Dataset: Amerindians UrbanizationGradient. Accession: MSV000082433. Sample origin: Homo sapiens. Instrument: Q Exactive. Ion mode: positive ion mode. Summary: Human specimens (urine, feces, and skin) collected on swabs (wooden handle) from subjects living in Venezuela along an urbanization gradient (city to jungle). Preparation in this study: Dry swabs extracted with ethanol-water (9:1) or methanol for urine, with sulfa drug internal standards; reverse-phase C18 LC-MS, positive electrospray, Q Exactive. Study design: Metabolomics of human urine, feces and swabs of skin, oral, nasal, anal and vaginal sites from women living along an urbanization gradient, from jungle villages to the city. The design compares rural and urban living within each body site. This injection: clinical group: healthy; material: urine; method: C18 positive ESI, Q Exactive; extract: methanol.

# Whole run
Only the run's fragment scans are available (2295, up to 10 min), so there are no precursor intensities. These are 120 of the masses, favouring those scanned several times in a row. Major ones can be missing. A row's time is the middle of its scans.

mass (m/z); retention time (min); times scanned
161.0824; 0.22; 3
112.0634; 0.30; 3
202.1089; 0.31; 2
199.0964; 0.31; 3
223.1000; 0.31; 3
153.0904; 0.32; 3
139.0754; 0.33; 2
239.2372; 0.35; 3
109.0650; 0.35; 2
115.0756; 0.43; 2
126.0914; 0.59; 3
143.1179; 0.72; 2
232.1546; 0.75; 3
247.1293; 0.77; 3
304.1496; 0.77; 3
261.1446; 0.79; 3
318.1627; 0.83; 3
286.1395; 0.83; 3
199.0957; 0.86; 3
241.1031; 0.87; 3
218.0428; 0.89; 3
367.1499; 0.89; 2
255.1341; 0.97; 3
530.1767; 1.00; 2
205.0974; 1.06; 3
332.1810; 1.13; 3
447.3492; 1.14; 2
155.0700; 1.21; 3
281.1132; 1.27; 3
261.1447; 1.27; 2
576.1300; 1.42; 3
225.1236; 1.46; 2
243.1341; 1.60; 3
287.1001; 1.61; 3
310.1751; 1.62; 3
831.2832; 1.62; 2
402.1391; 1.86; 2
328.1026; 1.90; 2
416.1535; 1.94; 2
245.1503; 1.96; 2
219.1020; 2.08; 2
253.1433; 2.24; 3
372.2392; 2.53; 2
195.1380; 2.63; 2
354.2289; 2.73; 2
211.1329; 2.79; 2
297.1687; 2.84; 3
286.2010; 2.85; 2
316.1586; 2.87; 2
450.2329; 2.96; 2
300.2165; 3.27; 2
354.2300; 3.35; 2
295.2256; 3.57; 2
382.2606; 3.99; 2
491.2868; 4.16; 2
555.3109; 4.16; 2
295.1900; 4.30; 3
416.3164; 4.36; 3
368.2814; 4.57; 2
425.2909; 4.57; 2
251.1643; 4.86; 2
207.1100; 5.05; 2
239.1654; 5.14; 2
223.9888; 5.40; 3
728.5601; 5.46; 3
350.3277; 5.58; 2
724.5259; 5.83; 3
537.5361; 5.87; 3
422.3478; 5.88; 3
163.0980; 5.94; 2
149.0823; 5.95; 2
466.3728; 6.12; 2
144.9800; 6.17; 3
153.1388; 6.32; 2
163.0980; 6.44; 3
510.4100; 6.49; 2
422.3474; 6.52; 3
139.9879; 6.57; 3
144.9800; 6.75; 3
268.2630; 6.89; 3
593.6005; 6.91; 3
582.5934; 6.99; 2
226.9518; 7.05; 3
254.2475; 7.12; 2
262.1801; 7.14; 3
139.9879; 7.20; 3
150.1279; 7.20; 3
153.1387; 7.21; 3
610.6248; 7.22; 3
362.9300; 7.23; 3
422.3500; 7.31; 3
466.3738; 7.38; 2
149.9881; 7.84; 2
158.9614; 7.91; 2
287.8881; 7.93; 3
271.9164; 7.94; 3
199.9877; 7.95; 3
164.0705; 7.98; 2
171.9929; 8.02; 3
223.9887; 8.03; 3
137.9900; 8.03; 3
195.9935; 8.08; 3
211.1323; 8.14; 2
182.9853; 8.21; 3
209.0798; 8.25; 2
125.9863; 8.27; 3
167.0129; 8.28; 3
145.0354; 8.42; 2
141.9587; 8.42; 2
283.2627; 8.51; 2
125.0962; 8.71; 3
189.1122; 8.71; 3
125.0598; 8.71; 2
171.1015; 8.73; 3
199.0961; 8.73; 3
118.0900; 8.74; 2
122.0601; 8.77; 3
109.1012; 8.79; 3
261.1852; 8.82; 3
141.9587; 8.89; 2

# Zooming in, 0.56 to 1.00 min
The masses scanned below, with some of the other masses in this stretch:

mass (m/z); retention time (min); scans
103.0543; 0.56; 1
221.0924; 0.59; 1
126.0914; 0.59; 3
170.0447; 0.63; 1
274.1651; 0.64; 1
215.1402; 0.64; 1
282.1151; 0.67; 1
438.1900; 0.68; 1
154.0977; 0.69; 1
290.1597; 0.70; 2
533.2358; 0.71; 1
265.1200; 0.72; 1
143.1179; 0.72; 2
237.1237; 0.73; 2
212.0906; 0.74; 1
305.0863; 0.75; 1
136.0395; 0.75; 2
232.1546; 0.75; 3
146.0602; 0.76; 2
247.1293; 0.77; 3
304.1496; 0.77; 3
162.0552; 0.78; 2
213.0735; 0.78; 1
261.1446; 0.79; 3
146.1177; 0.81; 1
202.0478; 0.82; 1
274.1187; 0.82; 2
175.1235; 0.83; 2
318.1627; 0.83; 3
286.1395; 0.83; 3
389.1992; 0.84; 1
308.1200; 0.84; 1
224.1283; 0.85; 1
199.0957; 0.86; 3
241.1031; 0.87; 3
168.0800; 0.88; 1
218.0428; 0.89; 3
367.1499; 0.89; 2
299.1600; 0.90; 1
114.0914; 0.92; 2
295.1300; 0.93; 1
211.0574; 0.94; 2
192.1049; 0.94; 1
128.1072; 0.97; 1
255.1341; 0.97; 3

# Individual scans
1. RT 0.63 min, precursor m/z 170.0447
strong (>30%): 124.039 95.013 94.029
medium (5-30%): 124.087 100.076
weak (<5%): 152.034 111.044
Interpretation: Likely N-(2-furoyl)glycine, O=C(O)CNC(=O)c1ccco1 (C7H7NO4, [M+H]+). Estimated probability 0.80. Likely class: Carboxylic acids and derivatives.
Annotated peaks:
152.034: C7H6NO3+ (loss of H2O)
124.039: C6H6NO2+ (loss of CH2O2)
111.044: C6H7O2+ (loss of CHNO2)
95.013: C5H3O2+ (loss of C2H5NO2)
94.029: C5H4NO+ (loss of C2H4O3)
Candidates for C7H7NO4 [M+H]+, with the chance of each:
0.80 N-(2-furoyl)glycine, O=C(O)CNC(=O)c1ccco1
0.20 other

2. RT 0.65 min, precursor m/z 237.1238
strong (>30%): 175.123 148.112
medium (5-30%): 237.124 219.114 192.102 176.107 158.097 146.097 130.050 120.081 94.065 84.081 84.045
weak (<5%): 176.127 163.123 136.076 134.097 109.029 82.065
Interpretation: Ion formula C12H17N2O3+; adduct and structure open. Estimated probability 1.00.
Annotated peaks:
237.124: C12H17N2O3+ precursor
219.114: C12H15N2O2+ (loss of H2O)
192.102: C11H14NO2+ (loss of CH3NO)
176.107: C11H14NO+ (loss of CH3NO2)
175.123: C11H15N2+ (loss of CH2O3)
163.123: C10H15N2+ (loss of C2H2O3)
158.097: C11H12N+ (loss of CH5NO3)
148.112: C10H14N+ (loss of C2H3NO3)
146.097: C10H12N+ (loss of C2H5NO3)
136.076: C8H10NO+
134.097: C9H12N+
130.050: C5H8NO3+
120.081: C8H10N+
109.029: C6H5O2+
94.065: C6H8N+
84.081: C5H10N+
84.045: C4H6NO+
82.065: C5H8N+

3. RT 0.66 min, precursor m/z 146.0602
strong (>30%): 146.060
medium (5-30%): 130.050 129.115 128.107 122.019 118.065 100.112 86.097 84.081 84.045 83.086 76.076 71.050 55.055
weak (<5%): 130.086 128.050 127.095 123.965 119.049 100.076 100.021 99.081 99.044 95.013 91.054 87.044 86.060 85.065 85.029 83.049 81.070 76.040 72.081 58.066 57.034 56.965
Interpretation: Ion formula C9H8NO+; adduct and structure open. A better scan would help confirm this.

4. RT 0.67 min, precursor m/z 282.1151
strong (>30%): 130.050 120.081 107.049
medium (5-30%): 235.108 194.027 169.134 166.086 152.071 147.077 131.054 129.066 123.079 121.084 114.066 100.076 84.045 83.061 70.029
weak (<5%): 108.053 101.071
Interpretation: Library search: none. Candidate ion formulas, none certain: C14H20NO3S+ 0.15. By mass alone: 152.071 C8H10NO2+, 130.050 C5H8NO3+, 120.081 C8H10N+, 107.049 C7H7O+, 100.076 C5H10NO+, 84.045 C4H6NO+, 70.029 C3H4NO+. Often a marker: 120.081 (phenylalanine immonium), 84.045 (glutamate or glutamine fragment); isomers are possible.

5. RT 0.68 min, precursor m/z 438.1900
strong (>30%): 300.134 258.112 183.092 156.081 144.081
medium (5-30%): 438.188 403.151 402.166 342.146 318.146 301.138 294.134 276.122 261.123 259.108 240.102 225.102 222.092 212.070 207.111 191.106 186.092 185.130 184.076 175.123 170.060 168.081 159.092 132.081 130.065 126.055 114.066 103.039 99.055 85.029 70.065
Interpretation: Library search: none. Candidate ion formulas, none certain: C17H32N3O8S+ 0.63. Under C17H32N3O8S+: peaks explained: 318.146 C16H20N3O4+, 300.134 C16H18N3O3+, 294.134 C15H20NO5+, 276.122 C15H18NO4+, 261.123 C14H17N2O3+, 259.108 C14H15N2O3+, 225.102 C14H13N2O+, 191.106 C12H15O2+, 186.092 C12H12NO+, 185.130 C9H17N2O2+, 183.092 C12H11N2+, 175.123 C11H15N2+, 159.092 C10H11N2+, 156.081 C11H10N+, 144.081 C10H10N+, 132.081 C9H10N+, 130.065 C9H8N+, 126.055 C6H8NO2+, 114.066 C4H8N3O+, 103.039 C4H7O3+, 99.055 C4H7N2O+, 85.029 C4H5O2+, 70.065 C4H8N+.

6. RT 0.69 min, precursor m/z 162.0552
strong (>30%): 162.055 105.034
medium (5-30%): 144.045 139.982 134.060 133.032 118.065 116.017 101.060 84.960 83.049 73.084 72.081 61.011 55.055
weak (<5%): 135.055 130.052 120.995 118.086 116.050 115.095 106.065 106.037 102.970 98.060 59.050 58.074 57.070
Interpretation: Ion formula C9H8NO2+; adduct and structure open. Estimated probability 0.91.
Annotated peaks:
162.055: C9H8NO2+ precursor
144.045: C9H6NO+ (loss of H2O)
134.060: C8H8NO+ (loss of CO)
118.065: C8H8N+ (loss of CO2)
116.050: C8H6N+ (loss of CH2O2)
106.065: C7H8N+ (loss of C2O2)
105.034: C7H5O+ (loss of C2H3NO)
Candidates for C9H9NO3 [M+H-H2O]+, with the chance of each:
0.11 Hippuric acid, O=C(O)CNC(=O)c1ccccc1
0.89 other

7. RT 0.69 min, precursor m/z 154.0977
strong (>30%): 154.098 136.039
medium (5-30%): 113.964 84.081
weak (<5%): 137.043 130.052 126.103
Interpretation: Tentative composition C7H12N3O+. Some main peaks are unassigned, so the spectrum may be mixed.

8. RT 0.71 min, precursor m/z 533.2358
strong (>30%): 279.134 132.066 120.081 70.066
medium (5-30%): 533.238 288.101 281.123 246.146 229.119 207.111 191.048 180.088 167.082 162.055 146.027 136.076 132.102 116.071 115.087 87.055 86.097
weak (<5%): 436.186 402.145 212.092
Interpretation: Likely formula C21H36N6O8S ([M+H]+, ion C21H37N6O8S+). A better scan would help confirm this. Estimated probability 0.81.
Annotated peaks:
533.238: C21H37N6O8S+ precursor
436.186: C16H30N5O7S+ (loss of C5H7NO)
402.145: C15H24N5O6S+
279.134: C14H19N2O4+
246.146: C10H20N3O4+
212.092: C10H14NO4+
191.048: C6H11N2O3S+
167.082: C8H11N2O2+
162.055: C9H8NO2+
146.027: C5H8NO2S+
136.076: C8H10NO+
132.102: C6H14NO2+
132.066: C5H10NO3+
120.081: C8H10N+
116.071: C5H10NO2+
115.087: C5H11N2O+
87.055: C3H7N2O+
86.097: C5H12N+
70.066: C4H8N+

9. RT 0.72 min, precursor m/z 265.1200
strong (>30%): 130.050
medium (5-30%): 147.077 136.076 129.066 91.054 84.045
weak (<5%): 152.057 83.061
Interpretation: Best structure, with high confidence: Phenylacetylglutamine, NC(=O)CCC(NC(=O)Cc1ccccc1)C(=O)O (C13H16N2O4, [M+H]+). Estimated probability 0.95. Likely class: Carboxylic acids and derivatives.
Annotated peaks:
147.077: C5H11N2O3+
136.076: C8H10NO+
130.050: C5H8NO3+
129.066: C5H9N2O2+
91.054: C7H7+ benzyl/tropylium
84.045: C4H6NO+
83.061: C4H7N2+
Candidates for C13H16N2O4 [M+H]+, with the chance of each:
0.95 Phenylacetylglutamine, NC(=O)CCC(NC(=O)Cc1ccccc1)C(=O)O
0.05 other

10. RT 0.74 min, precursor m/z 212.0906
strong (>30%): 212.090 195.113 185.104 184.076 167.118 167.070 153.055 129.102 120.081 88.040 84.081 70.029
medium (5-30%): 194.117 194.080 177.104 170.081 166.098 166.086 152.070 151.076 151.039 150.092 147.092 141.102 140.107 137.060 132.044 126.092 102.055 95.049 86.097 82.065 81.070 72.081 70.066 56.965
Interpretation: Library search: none. Formula: undetermined. Neutral losses: H2O to 194.080, C2H2O to 170.081, CH3NO to 167.070, CH2O2 to 166.086. By mass alone: 166.098 C8H12N3O+, 153.055 C8H9O3+, 150.092 C9H12NO+, 147.092 C9H11N2+, 140.107 C8H14NO+, 137.060 C8H9O2+, 126.092 C7H12NO+, 120.081 C8H10N+, 102.055 C4H8NO2+, 95.049 C6H7O+, 88.040 C3H6NO2+, 86.097 C5H12N+, 84.081 C5H10N+, 82.065 C5H8N+, 81.070 C6H9+, 72.081 C4H10N+, 70.066 C4H8N+, 70.029 C3H4NO+. Often a marker: 120.081 (phenylalanine immonium), 84.081 (lysine or pipecolate immonium), 70.066 (proline immonium); isomers are possible.

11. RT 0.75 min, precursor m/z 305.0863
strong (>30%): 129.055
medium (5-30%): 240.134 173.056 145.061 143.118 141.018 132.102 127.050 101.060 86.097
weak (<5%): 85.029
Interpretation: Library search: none. Formula: undetermined. Neutral losses: C6H8O6 to 129.055. By mass alone: 173.056 C6H9N2O4+, 145.061 C5H9N2O3+, 129.055 C6H9O3+, 127.050 C5H7N2O2+, 101.060 C5H9O2+, 86.097 C5H12N+. Often a marker: 86.097 (leucine or isoleucine immonium); isomers are possible.

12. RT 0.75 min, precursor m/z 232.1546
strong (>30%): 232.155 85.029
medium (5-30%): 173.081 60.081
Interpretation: CAR 4:0, C11H21NO4, [M+H]+; acylcarnitine by its class-specific fragments. The spectrum gives chain length, not branching or attachment site.
Annotated peaks:
232.155: C11H22NO4+ precursor
173.081: C8H13O4+ (loss of C3H9N)
85.029: C4H5O2+
60.081: C3H10N+

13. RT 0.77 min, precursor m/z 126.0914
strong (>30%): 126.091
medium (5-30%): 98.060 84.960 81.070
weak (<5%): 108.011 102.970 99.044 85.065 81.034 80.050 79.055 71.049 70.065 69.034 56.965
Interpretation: Ion formula C7H12NO+; adduct and structure open. May be an in-source fragment. Estimated probability 0.95.
Annotated peaks:
126.091: C7H12NO+ precursor
98.060: C5H8NO+ (loss of C2H4)
85.065: C5H9O+ (loss of C2H3N)
81.070: C6H9+ (loss of CH3NO)
81.034: C5H5O+ (loss of C2H7N)
80.050: C5H6N+ (loss of C2H6O)
79.055: C6H7+ (loss of CH5NO)
71.049: C4H7O+ (loss of C3H5N)
70.065: C4H8N+ (loss of C3H4O)
69.034: C4H5O+ (loss of C3H7N)

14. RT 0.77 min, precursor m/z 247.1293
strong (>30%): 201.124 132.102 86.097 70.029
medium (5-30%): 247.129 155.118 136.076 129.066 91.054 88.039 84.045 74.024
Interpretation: Likely formula C10H18N2O5 ([M+H]+, ion C10H19N2O5+). Estimated probability 0.97.
Annotated peaks:
247.129: C10H19N2O5+ precursor
201.124: C9H17N2O3+ (loss of CH2O2)
155.118: C8H15N2O+ (loss of C2H4O4)
136.076: C8H10NO+
132.102: C6H14NO2+
129.066: C5H9N2O2+
91.054: C7H7+
88.039: C3H6NO2+
86.097: C5H12N+
84.045: C4H6NO+
74.024: C2H4NO2+
70.029: C3H4NO+
Candidates for C10H18N2O5 [M+H]+, with the chance of each:
0.43 beta-Aspartylleucine, CC(C)CC(NC(=O)CC(N)C(=O)O)C(=O)O
0.03 Asp-Ile, CCC(C)C(NC(=O)C(N)CC(=O)O)C(=O)O
0.54 other

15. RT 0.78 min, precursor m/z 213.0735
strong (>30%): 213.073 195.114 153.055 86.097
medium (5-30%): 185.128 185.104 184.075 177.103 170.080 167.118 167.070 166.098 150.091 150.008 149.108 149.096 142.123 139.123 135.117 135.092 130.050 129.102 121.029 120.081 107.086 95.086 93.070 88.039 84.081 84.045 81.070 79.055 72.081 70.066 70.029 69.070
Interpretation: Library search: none. Formula: undetermined. By mass alone: 120.081 C8H10N+, 88.039 C3H6NO2+, 84.045 C4H6NO+, 81.070 C6H9+, 70.066 C4H8N+, 70.029 C3H4NO+, 69.070 C5H9+. Often a marker: 120.081 (phenylalanine immonium), 84.045 (glutamate or glutamine fragment), 70.066 (proline immonium); isomers are possible.

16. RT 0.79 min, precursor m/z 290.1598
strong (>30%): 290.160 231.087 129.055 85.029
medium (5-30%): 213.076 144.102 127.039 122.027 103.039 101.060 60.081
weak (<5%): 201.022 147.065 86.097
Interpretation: Level 3: CAR 6:1;O2 | C13H23NO6 | [M+H]+. Only the carbons, unsaturation and extra oxygens of the chain are known.
Annotated peaks:
290.160: C13H24NO6+ precursor
231.087: C10H15O6+ (loss of C3H9N)
213.076: C10H13O5+
147.065: C6H11O4+
144.102: C7H14NO2+
129.055: C6H9O3+
127.039: C6H7O3+
103.039: C4H7O3+
101.060: C5H9O2+
86.097: C5H12N+
85.029: C4H5O2+
60.081: C3H10N+

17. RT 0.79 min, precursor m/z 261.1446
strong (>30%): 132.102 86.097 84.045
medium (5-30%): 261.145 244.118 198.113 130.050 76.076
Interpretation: Neutral formula C11H20N2O5 ([M+H]+); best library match gamma-Glutamylleucine, SMILES CC(C)CC(N=C(O)CCC(N)C(=O)O)C(=O)O. Regioisomers cannot be ruled out by MS2. (Organic acids and derivatives / Carboxylic acids and derivatives).
Annotated peaks:
261.145: C11H21N2O5+ precursor
244.118: C11H18NO5+ (loss of NH3)
198.113: C10H16NO3+ (loss of CH5NO2)
132.102: C6H14NO2+
130.050: C5H8NO3+
86.097: C5H12N+
84.045: C4H6NO+

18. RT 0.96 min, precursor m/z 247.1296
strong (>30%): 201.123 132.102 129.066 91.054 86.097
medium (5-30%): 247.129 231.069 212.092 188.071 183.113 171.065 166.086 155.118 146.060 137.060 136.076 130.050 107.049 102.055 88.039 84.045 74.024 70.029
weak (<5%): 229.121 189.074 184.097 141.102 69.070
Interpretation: Likely formula C10H18N2O5 ([M+H]+, ion C10H19N2O5+). Estimated probability 0.99.
Annotated peaks:
247.129: C10H19N2O5+ precursor
212.092: C10H14NO4+ (loss of H2O + NH3)
201.123: C9H17N2O3+ (loss of CH2O2)
184.097: C9H14NO3+ (loss of CH5NO2)
183.113: C9H15N2O2+ (loss of CH2O2 + H2O)
171.065: C8H11O4+ (loss of C2H8N2O)
166.086: C9H12NO2+
155.118: C8H15N2O+ (loss of C2H4O4)
146.060: C9H8NO+
141.102: C7H13N2O+
137.060: C8H9O2+
136.076: C8H10NO+
132.102: C6H14NO2+
130.050: C5H8NO3+
129.066: C5H9N2O2+
107.049: C7H7O+
102.055: C4H8NO2+
91.054: C7H7+
88.039: C3H6NO2+
86.097: C5H12N+
84.045: C4H6NO+
74.024: C2H4NO2+
70.029: C3H4NO+
69.070: C5H9+
Candidates for C10H18N2O5 [M+H]+, with the chance of each:
0.07 Asp-Ile, CCC(C)C(NC(=O)C(N)CC(=O)O)C(=O)O
0.03 beta-Asp-Ile, CCC(C)C(NC(=O)CC(N)C(=O)O)C(=O)O
0.03 beta-Aspartylleucine, CC(C)CC(NC(=O)CC(N)C(=O)O)C(=O)O
0.87 other

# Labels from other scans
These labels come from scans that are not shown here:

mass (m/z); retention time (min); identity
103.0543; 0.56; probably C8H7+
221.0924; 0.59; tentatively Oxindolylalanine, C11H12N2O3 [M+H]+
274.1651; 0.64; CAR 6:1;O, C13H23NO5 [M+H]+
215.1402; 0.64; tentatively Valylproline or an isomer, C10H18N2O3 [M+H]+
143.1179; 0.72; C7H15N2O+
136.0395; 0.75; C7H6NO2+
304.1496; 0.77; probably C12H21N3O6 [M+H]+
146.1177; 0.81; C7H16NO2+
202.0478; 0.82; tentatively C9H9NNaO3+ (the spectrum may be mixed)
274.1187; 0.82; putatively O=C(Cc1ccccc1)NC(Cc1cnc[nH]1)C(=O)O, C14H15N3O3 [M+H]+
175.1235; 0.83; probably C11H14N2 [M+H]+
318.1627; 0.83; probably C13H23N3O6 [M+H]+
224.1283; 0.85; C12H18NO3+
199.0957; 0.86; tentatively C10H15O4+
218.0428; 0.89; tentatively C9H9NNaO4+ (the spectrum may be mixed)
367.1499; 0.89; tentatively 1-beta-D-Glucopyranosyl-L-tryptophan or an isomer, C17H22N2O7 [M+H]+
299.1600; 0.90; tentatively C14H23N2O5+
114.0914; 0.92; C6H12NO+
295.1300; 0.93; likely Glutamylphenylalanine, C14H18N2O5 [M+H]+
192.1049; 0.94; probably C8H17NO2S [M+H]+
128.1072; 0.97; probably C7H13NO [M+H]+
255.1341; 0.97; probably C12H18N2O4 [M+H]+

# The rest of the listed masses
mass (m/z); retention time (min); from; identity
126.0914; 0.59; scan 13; C7H12NO+
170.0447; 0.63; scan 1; likely N-(2-furoyl)glycine, C7H7NO4 [M+H]+
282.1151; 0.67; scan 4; unknown
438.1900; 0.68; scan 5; unknown
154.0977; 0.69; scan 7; tentatively C7H12N3O+ (the spectrum may be mixed)
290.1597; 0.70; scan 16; CAR 6:1;O2, C13H23NO6 [M+H]+
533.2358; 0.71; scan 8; probably C21H36N6O8S [M+H]+
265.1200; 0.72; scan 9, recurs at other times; Phenylacetylglutamine, C13H16N2O4 [M+H]+ (perhaps background, or a peak's tail)
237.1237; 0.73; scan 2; C12H17N2O3+
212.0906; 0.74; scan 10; unknown
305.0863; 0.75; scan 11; unknown
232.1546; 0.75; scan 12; CAR 4:0, C11H21NO4 [M+H]+
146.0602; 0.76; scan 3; probably C9H8NO+
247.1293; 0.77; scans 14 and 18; probably C10H18N2O5 [M+H]+
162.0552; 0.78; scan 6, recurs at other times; C9H8NO2+ (perhaps background, or a peak's tail)
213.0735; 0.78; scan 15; unknown
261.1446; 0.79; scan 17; putatively gamma-Glutamylleucine or an isomer, C11H20N2O5 [M+H]+
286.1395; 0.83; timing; probably [M+H-H2O]+ of the molecule that gives 304.1496 (C12H21N3O6)
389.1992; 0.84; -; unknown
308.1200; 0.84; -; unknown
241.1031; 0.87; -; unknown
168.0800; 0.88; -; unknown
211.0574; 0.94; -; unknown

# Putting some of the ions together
- At 0.77 min, 2 masses probably come from one molecule, C12H21N3O6: 304.1496 [M+H]+ and 286.1395 [M+H-H2O]+.